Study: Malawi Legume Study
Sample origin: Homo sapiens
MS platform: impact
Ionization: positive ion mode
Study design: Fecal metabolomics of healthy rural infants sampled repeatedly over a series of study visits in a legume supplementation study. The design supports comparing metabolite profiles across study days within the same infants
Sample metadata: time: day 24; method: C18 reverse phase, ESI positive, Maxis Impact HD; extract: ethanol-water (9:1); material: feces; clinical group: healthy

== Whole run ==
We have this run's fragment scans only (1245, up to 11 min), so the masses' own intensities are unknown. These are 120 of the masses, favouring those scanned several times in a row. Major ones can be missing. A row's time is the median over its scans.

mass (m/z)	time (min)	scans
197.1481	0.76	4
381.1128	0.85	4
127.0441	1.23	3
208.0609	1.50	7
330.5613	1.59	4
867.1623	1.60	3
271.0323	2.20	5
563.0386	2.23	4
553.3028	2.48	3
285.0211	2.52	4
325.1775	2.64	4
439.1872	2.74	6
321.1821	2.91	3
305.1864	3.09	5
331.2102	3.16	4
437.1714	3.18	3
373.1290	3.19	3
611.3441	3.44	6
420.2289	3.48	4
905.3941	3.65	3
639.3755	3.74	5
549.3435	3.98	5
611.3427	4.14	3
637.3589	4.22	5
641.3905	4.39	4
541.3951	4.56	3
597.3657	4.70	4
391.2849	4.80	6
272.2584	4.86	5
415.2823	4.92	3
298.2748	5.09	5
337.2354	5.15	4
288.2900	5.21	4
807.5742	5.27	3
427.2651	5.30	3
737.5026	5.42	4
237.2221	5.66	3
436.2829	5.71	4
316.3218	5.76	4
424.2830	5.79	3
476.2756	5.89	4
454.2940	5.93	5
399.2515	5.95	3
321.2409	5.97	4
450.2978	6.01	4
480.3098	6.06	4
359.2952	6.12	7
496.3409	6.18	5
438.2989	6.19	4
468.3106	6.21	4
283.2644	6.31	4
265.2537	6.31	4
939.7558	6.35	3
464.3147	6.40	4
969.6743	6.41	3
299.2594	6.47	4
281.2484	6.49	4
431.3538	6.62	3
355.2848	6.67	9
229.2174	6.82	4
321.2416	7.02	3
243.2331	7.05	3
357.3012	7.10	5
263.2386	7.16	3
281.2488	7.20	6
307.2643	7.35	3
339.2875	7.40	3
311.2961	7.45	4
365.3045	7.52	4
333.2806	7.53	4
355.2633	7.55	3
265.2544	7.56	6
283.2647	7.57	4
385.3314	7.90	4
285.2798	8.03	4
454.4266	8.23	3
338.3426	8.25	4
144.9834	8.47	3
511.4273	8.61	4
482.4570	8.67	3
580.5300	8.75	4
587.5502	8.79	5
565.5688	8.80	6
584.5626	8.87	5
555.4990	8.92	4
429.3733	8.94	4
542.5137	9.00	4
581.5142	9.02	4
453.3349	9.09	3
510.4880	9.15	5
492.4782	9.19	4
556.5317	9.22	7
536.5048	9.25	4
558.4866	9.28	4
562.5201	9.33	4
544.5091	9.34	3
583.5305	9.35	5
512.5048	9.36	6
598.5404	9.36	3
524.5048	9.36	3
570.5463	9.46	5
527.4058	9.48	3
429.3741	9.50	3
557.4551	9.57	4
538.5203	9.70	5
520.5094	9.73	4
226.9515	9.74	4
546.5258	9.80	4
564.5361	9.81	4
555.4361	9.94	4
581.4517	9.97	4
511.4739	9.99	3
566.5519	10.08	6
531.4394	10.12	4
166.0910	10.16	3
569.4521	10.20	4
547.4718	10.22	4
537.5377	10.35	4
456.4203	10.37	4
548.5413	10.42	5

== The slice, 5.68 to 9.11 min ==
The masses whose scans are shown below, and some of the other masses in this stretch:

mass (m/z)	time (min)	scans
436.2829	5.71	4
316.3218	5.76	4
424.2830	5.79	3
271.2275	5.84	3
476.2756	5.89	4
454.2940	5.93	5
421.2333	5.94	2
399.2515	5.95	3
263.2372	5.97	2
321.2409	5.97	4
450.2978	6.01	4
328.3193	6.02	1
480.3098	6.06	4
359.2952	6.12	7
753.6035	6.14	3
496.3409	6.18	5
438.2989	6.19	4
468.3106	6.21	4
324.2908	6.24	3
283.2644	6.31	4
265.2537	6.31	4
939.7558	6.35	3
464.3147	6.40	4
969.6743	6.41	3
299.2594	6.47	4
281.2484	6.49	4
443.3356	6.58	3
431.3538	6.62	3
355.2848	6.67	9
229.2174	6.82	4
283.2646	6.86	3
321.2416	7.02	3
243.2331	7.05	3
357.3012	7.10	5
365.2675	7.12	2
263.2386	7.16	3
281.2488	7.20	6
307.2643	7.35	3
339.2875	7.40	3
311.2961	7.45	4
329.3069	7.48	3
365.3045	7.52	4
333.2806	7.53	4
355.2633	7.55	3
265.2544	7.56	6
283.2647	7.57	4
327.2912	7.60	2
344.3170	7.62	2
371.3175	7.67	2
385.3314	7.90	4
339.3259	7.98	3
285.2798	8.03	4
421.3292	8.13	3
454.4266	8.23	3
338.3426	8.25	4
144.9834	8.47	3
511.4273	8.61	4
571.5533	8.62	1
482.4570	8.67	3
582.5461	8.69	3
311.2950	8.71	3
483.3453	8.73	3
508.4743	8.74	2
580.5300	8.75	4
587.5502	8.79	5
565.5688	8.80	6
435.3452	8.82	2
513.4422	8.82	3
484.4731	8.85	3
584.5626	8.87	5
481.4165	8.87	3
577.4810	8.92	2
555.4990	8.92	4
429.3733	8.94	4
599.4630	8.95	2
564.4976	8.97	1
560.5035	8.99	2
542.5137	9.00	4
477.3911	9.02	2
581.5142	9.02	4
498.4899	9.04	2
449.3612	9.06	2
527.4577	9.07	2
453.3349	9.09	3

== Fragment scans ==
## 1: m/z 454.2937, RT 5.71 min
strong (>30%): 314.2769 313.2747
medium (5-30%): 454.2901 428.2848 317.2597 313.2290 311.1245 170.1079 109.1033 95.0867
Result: LPE 16:0, C21H44NO7P, [M+H]+; lysophosphatidylethanolamine by its class-specific fragments.
Peaks: m/z 95.0867 C7H11+ | m/z 311.1245 C12H24O7P+ | m/z 313.2747 C19H37O3+ | m/z 454.2901 precursor

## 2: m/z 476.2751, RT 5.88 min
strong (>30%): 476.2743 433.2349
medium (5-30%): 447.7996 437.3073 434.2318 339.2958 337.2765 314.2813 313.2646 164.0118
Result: Comes out with scan 1, and together they fit one molecule, C21H44NO7P, as [M+H]+ there and [M+Na]+ here. Probably LPE 16:0, C21H44NO7P, as [M+Na]+. (p = 0.74).
Peaks: m/z 433.2349 C19H39NaO7P+ (C2H5N lost) | m/z 434.2318 C18H38NNaO7P+ (C3H6 lost) | m/z 476.2743 precursor

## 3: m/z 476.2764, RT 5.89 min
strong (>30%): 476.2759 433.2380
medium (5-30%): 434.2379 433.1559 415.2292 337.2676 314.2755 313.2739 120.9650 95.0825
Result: Elutes with scan 1, and together they fit one molecule, C21H44NO7P, as [M+H]+ there and [M+Na]+ here. That would make the ion C21H44NNaO7P+.

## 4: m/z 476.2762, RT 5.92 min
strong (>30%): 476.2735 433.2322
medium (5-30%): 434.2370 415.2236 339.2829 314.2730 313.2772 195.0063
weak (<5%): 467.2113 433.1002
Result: This mass peaks at the same time as that of scan 1, and the two masses fit one molecule, C21H44NO7P, as [M+H]+ there and [M+Na]+ here. Probably LPE 16:0, C21H44NO7P, as [M+Na]+. (p = 0.74).
Peaks: m/z 415.2236 C19H37NaO6P+ (C2H7NO lost) | m/z 433.2322 C19H39NaO7P+ (C2H5N lost) | m/z 476.2735 precursor

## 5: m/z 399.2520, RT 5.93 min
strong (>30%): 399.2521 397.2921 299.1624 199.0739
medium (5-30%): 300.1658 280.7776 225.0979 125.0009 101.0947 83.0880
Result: Tentatively Tri(butoxyethyl)phosphate, CCCCOCCOP(=O)(OCCOCCCC)OCCOCCCC (C18H39O7P, [M+H]+). (p = 0.56). Likely class: Organic phosphoric acids and derivatives.
Possible structures for C18H39O7P [M+H]+ (probability): 76% Tri(butoxyethyl)phosphate, CCCCOCCOP(=O)(OCCOCCCC)OCCOCCCC | 8% tris[1-(2-methylpropoxy)ethyl] phosphate, CC(C)COC(C)OP(=O)(OC(C)OCC(C)C)OC(C)OCC(C)C | 16% something else
Peaks: m/z 125.0009 C2H6O4P+ | m/z 199.0739 C6H16O5P+ | m/z 299.1624 C12H28O6P+ | m/z 399.2521 precursor

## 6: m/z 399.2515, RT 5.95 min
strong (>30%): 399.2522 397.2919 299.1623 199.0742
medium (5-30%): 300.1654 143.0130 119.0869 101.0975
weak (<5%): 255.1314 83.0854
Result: [M+H]+ of C18H39O7P; a weak lead is Tri(butoxyethyl)phosphate, CCCCOCCOP(=O)(OCCOCCCC)OCCOCCCC or something close to it. A better scan would help confirm this. (p = 0.63).
Possible structures for C18H39O7P [M+H]+ (probability): 54% Tri(butoxyethyl)phosphate, CCCCOCCOP(=O)(OCCOCCCC)OCCOCCCC | 6% tris[1-(2-methylpropoxy)ethyl] phosphate, CC(C)COC(C)OP(=O)(OC(C)OCC(C)C)OC(C)OCC(C)C | 40% something else
Peaks: m/z 199.0742 C6H16O5P+ | m/z 299.1623 C12H28O6P+ | m/z 399.2522 precursor

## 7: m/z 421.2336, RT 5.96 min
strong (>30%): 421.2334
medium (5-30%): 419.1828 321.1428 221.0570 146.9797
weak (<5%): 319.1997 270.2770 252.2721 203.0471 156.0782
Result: Appears at about the same time as scan 5, and together they fit one molecule, C18H39O7P, as [M+H]+ there and [M+Na]+ here. Tentatively Tri(butoxyethyl)phosphate, CCCCOCCOP(=O)(OCCOCCCC)OCCOCCCC (C18H39O7P, [M+Na]+).

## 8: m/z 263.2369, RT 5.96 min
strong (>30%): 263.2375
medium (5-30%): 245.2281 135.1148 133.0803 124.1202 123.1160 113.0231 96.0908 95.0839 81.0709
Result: Ion formula C18H31O+; adduct and structure open.

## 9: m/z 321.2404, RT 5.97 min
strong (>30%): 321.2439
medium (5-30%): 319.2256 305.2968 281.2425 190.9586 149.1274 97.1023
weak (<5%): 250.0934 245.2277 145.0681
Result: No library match. No confident formula. Fragments with one fitting formula: 97.1023 C7H13+.

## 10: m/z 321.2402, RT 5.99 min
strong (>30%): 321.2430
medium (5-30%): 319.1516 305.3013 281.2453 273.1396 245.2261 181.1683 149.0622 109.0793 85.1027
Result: Best ion formula, uncertain: C18H34NaO3+. A better scan would help confirm this.

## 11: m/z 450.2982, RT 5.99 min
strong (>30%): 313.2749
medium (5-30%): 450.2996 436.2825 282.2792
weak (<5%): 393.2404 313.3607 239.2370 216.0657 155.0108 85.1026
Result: A weak lead: LPE O-17:2, C22H44NO6P, [M+H]+. A better scan would help confirm this. (p = 0.68).
Peaks: m/z 282.2792 C18H36NO+ | m/z 313.2749 C19H37O3+ | m/z 393.2404 C19H38O6P+ (C3H7N lost) | m/z 436.2825 C21H43NO6P+ (CH2 lost) | m/z 450.2996 precursor

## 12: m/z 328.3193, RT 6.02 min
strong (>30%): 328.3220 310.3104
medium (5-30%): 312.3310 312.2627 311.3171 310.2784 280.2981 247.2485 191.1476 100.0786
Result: Ion formula C20H42NO2+; adduct and structure open. A better scan would help confirm this.

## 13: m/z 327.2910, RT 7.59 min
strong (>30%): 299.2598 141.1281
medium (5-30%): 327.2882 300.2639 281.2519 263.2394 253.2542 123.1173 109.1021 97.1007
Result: Likely formula C20H38O3 ([M+H]+, ion C20H39O3+). (p = 0.97).
Possible structures for C20H38O3 [M+H]+ (probability): 25% ethyl 10-oxooctadecanoate, CCCCCCCCC(=O)CCCCCCCCC(=O)OCC | 75% something else
Peaks: m/z 97.1007 C7H13+ | m/z 109.1021 C8H13+ | m/z 123.1173 C9H15+ | m/z 141.1281 C9H17O+ | m/z 253.2542 C17H33O+ (C3H6O2 lost) | m/z 299.2598 C18H35O3+ (C2H4 lost) | m/z 327.2882 precursor

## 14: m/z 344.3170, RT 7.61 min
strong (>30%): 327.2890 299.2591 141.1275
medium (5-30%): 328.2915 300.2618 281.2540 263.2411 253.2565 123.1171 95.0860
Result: Elutes with scan 13, and the two masses fit one molecule, C20H38O3, as [M+H]+ there and [M+NH4]+ here. The ion is then C20H42NO3+.
Possible structures for C20H38O3 [M+NH4]+ (probability): 15% ethyl 10-oxooctadecanoate, CCCCCCCCC(=O)CCCCCCCCC(=O)OCC | 85% something else
Peaks: m/z 95.0860 C7H11+ | m/z 123.1171 C9H15+ | m/z 141.1275 C9H17O+ | m/z 299.2591 C18H35O3+ (C2H7N lost) | m/z 327.2890 C20H39O3+ (NH3 lost)

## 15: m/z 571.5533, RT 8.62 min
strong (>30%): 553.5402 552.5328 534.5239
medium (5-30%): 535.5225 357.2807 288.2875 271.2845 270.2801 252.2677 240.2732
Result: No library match. No confident formula.

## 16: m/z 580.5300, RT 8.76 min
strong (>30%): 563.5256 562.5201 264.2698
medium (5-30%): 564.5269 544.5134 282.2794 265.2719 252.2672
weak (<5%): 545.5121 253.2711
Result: Likely formula C36H69NO4 ([M+H]+, ion C36H70NO4+). (p = 1.00).
Peaks: m/z 264.2698 C18H34N+ | m/z 282.2794 C18H36NO+ | m/z 544.5134 C36H66NO2+ (2 H2O lost) | m/z 562.5201 C36H68NO3+ (H2O lost)

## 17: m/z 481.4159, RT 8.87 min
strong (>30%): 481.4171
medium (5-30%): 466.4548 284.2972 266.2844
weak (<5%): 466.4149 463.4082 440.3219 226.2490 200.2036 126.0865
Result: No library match. No confident formula.

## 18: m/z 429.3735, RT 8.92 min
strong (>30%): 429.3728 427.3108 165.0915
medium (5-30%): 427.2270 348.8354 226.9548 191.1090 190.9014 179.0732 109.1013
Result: Best ion formula, uncertain: C29H49O2+.

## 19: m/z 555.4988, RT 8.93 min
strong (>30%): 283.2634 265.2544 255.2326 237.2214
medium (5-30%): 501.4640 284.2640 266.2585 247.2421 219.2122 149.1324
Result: [M+H]+ of C34H66O5; a weak lead is 11-(11-hydroxyhexadecanoyloxy)octadecanoic acid, CCCCCCCC(CCCCCCCCCC(=O)O)OC(=O)CCCCCCCCCC(O)CCCCC or something close to it. (p = 0.52).
Peaks: m/z 149.1324 C11H17+ | m/z 219.2122 C16H27+ | m/z 237.2214 C16H29O+ | m/z 247.2421 C18H31+ | m/z 255.2326 C16H31O2+ | m/z 265.2544 C18H33O+ | m/z 283.2634 C18H35O2+

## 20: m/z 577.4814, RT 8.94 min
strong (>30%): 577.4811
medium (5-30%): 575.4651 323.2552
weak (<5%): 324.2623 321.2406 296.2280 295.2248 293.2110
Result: Comes out with scan 19, and together they fit one molecule, C34H66O5, as [M+H]+ there and [M+Na]+ here. The ion is then C34H66NaO5+.
Peaks: m/z 295.2248 C16H32NaO3+ | m/z 321.2406 C18H34NaO3+ | m/z 323.2552 C18H36NaO3+ | m/z 577.4811 precursor

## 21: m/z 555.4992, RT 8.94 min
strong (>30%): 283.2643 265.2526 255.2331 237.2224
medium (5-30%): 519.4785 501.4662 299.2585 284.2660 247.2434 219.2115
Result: [M+H]+ of C34H66O5; a weak lead is 11-(11-hydroxyhexadecanoyloxy)octadecanoic acid, CCCCCCCC(CCCCCCCCCC(=O)O)OC(=O)CCCCCCCCCC(O)CCCCC or something close to it. (p = 0.52).
Peaks: m/z 219.2115 C16H27+ | m/z 237.2224 C16H29O+ | m/z 247.2434 C18H31+ | m/z 255.2331 C16H31O2+ | m/z 265.2526 C18H33O+ | m/z 283.2643 C18H35O2+ | m/z 299.2585 C18H35O3+ | m/z 501.4662 C34H61O2+ (3 H2O lost) | m/z 519.4785 C34H63O3+ (2 H2O lost)

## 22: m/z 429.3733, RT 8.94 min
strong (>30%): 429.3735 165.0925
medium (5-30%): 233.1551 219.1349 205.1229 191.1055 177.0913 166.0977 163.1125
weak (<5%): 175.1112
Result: Ion formula C29H49O2+; adduct and structure open. A better scan would help confirm this. (p = 0.97).
Peaks: m/z 163.1125 C11H15O+ | m/z 165.0925 C10H13O2+ | m/z 177.0913 C11H13O2+ | m/z 205.1229 C13H17O2+ | m/z 233.1551 C15H21O2+ | m/z 429.3735 precursor

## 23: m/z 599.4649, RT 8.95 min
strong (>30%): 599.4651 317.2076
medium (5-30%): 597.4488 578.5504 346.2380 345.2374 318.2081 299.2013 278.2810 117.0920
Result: Comes out with scan 19, and the two masses fit one molecule, C34H66O5, as [M+H]+ there and [M+2Na-H]+ here. From this scan alone: Best ion formula, uncertain: C36H64NaO5+. This ion alone may not settle the call.

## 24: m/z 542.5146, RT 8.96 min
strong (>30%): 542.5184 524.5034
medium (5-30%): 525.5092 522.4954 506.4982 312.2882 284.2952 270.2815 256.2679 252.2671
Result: Likely formula C33H67NO4 ([M+H]+, ion C33H68NO4+).

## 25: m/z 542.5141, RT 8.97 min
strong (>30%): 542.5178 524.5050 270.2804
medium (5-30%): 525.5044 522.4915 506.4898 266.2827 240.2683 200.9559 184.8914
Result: Likely formula C33H67NO4 ([M+H]+, ion C33H68NO4+).

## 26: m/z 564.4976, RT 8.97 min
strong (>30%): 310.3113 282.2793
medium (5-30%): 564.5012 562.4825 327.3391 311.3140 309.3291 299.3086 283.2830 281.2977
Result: Appears at about the same time as scan 24, and together they fit one molecule, C33H67NO4, as [M+H]+ there and [M+Na]+ here. A weak lead: Cer 33:0;O3, C33H67NO4, [M+Na]+. This ion alone may not settle the call. (p = 0.69).
Peaks: m/z 282.2793 C18H36NO+ | m/z 310.3113 C20H40NO+ | m/z 564.5012 precursor

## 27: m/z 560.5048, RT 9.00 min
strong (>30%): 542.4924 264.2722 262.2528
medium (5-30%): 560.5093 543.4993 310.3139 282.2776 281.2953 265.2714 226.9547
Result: A weak lead: Cer 36:4;O2, C36H65NO3, [M+H]+. A better scan would help confirm this. (p = 0.69).
Peaks: m/z 262.2528 C18H32N+ | m/z 542.4924 C36H64NO2+ (H2O lost) | m/z 560.5093 precursor

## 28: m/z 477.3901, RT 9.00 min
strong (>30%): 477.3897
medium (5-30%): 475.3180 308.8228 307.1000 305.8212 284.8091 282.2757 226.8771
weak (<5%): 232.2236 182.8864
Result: Best ion formula, uncertain: C28H54NaO4+. This ion alone may not settle the call.

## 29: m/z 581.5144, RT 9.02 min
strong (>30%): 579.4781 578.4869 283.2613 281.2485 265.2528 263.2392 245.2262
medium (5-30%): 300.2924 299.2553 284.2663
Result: Best ion formula, uncertain: C36H69O5+.

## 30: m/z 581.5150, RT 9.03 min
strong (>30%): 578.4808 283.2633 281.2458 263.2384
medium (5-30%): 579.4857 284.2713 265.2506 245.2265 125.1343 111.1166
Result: Likely formula C36H68O5 ([M+H]+, ion C36H69O5+).

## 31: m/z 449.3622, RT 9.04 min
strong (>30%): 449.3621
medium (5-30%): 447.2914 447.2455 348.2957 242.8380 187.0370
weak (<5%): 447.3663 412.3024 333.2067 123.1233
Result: Best ion formula, uncertain: C26H50NaO4+. This ion alone may not settle the call.

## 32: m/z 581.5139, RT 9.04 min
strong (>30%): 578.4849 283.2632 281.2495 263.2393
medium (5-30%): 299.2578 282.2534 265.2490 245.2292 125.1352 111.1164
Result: Likely formula C36H68O5 ([M+H]+, ion C36H69O5+). A better scan would help confirm this. (p = 0.86).
Possible structures for C36H68O5 [M+H]+ (probability): 12% 12-[(Z,12R)-12-hydroxyoctadec-9-enoyl]oxyoctadecanoic acid, CCCCCCC(O)CC=CCCCCCCCC(=O)OC(CCCCCC)CCCCCCCCCCC(=O)O | 3% 10-[(E)-17-carboxyheptadec-6-en-9-yl]oxyoctadecanoic acid, CCCCCC=CCC(CCCCCCCCC(=O)O)OC(CCCCCCCC)CCCCCCCCC(=O)O | 85% something else
Peaks: m/z 111.1164 C8H15+ | m/z 263.2393 C18H31O+ | m/z 281.2495 C18H33O2+ | m/z 283.2632 C18H35O2+ | m/z 299.2578 C18H35O3+

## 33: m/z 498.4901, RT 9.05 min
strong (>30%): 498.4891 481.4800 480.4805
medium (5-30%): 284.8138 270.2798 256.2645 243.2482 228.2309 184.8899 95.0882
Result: Likely formula C31H63NO3 ([M+H]+, ion C31H64NO3+). (p = 0.83).
Peaks: m/z 256.2645 C16H34NO+ | m/z 270.2798 C17H36NO+ | m/z 480.4805 C31H62NO2+ (H2O lost) | m/z 498.4891 precursor

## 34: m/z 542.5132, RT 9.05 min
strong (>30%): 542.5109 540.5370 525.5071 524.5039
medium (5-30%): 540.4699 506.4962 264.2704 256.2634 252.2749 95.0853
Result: Elutes with scan 26, and together they fit one molecule, C33H67NO4, as [M+Na]+ there and [M+H]+ here. From this scan alone: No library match. No confident formula. Mass differences fit H2O to 524.5039. Fragments with one fitting formula: 95.0853 C7H11+.

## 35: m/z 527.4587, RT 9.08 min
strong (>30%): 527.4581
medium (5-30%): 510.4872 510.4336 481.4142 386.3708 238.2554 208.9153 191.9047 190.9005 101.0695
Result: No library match. No confident formula. Mass differences fit NH3 to 510.4336.

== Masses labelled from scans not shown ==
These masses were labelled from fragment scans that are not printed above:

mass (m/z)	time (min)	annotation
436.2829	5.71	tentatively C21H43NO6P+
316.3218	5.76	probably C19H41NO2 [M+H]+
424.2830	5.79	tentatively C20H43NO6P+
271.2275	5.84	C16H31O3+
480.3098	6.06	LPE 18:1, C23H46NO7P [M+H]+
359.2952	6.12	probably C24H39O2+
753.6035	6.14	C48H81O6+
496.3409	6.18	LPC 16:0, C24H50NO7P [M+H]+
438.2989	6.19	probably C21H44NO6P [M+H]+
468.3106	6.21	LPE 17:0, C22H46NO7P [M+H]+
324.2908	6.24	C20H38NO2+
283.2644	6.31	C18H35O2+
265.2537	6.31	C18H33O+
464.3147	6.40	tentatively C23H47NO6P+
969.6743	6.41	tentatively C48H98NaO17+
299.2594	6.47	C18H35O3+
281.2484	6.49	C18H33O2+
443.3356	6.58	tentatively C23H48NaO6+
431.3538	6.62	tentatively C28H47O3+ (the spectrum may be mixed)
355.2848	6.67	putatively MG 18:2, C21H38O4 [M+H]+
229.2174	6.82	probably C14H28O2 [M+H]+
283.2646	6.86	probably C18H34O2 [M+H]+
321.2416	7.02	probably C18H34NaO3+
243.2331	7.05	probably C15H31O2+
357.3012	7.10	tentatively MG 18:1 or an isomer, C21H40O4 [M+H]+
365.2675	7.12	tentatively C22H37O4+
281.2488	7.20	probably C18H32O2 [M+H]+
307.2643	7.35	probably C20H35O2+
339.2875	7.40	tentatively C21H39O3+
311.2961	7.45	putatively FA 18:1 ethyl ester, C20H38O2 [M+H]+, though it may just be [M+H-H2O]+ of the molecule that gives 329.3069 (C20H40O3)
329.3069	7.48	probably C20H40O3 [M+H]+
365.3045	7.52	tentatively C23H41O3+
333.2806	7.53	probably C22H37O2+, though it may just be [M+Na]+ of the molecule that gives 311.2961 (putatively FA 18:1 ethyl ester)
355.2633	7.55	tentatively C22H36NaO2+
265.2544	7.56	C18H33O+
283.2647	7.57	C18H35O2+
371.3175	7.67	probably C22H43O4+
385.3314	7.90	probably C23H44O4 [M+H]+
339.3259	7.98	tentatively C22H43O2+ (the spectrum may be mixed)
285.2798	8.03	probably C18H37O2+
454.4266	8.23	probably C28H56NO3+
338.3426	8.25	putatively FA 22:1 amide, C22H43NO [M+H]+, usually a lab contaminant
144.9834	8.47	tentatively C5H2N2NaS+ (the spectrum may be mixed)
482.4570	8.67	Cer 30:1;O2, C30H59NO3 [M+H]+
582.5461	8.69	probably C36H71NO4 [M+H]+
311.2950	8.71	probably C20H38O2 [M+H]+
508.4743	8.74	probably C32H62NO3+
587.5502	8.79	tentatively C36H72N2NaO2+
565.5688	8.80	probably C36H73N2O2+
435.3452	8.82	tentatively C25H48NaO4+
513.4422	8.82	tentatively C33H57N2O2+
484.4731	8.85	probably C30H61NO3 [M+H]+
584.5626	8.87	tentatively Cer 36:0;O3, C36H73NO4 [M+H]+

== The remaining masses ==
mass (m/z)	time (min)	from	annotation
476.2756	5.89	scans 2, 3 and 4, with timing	probably [M+Na]+ of the molecule that gives 454.2940 (LPE 16:0)
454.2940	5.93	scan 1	LPE 16:0, C21H44NO7P [M+H]+
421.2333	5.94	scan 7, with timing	probably [M+Na]+ of the molecule that gives 399.2515 (tentatively Tri(butoxyethyl)phosphate), usually a lab contaminant
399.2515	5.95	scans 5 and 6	tentatively Tri(butoxyethyl)phosphate, C18H39O7P [M+H]+, usually a lab contaminant
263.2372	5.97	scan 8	probably C18H31O+
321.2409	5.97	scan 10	tentatively C18H34NaO3+
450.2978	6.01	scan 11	tentatively LPE O-17:2, C22H44NO6P [M+H]+
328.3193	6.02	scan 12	probably C20H42NO2+
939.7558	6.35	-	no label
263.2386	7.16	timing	probably [M+H-H2O]+ of the molecule that gives 281.2488 (C18H32O2)
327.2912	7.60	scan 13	probably C20H38O3 [M+H]+
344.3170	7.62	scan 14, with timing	probably [M+NH4]+ of the molecule that gives 327.2912 (C20H38O3)
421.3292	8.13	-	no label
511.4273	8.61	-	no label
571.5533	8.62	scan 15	no label
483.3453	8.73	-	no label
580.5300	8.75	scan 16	probably C36H69NO4 [M+H]+
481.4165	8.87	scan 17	no label
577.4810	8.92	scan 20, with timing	probably [M+Na]+ of the molecule that gives 555.4990 (C34H66O5)
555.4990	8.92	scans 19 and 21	tentatively 11-(11-hydroxyhexadecanoyloxy)octadecanoic acid or an isomer, C34H66O5 [M+H]+
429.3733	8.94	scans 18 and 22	tentatively C29H49O2+
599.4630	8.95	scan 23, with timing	tentatively C36H64NaO5+, though it may just be [M+2Na-H]+ of the molecule that gives 555.4990 (C34H66O5)
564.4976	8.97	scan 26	tentatively Cer 33:0;O3, C33H67NO4 [M+Na]+
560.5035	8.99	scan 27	tentatively Cer 36:4;O2, C36H65NO3 [M+H]+
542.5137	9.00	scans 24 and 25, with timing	probably [M+H]+ of the molecule that gives 564.4976 (tentatively Cer 33:0;O3)
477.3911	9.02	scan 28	tentatively C28H54NaO4+
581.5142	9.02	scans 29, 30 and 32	probably C36H68O5 [M+H]+
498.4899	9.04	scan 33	probably C31H63NO3 [M+H]+
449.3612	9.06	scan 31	tentatively C26H50NaO4+
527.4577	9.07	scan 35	no label
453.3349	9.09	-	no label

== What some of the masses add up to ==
- At 5.93 min, 2 masses probably come from one molecule, LPE 16:0 (C21H44NO7P): 454.2940 [M+H]+ and 476.2756 [M+Na]+.
- At 5.95 min, 2 masses probably come from one molecule, tentatively Tri(butoxyethyl)phosphate (C18H39O7P), usually a lab contaminant: 399.2515 [M+H]+ and 421.2333 [M+Na]+.
- At 7.20 min, 2 masses probably come from one molecule, C18H32O2: 281.2488 [M+H]+ and 263.2386 [M+H-H2O]+.
- At 7.60 min, 2 masses probably come from one molecule, C20H38O3: 327.2912 [M+H]+ and 344.3170 [M+NH4]+.
- At 8.92 min, 2 masses probably come from one molecule, tentatively 11-(11-hydroxyhexadecanoyloxy)octadecanoic acid or an isomer (C34H66O5): 555.4990 [M+H]+ and 577.4810 [M+Na]+.
- At 8.97 min, 2 masses probably come from one molecule, tentatively Cer 33:0;O3 (C33H67NO4): 564.4976 [M+Na]+ and 542.5137 [M+H]+.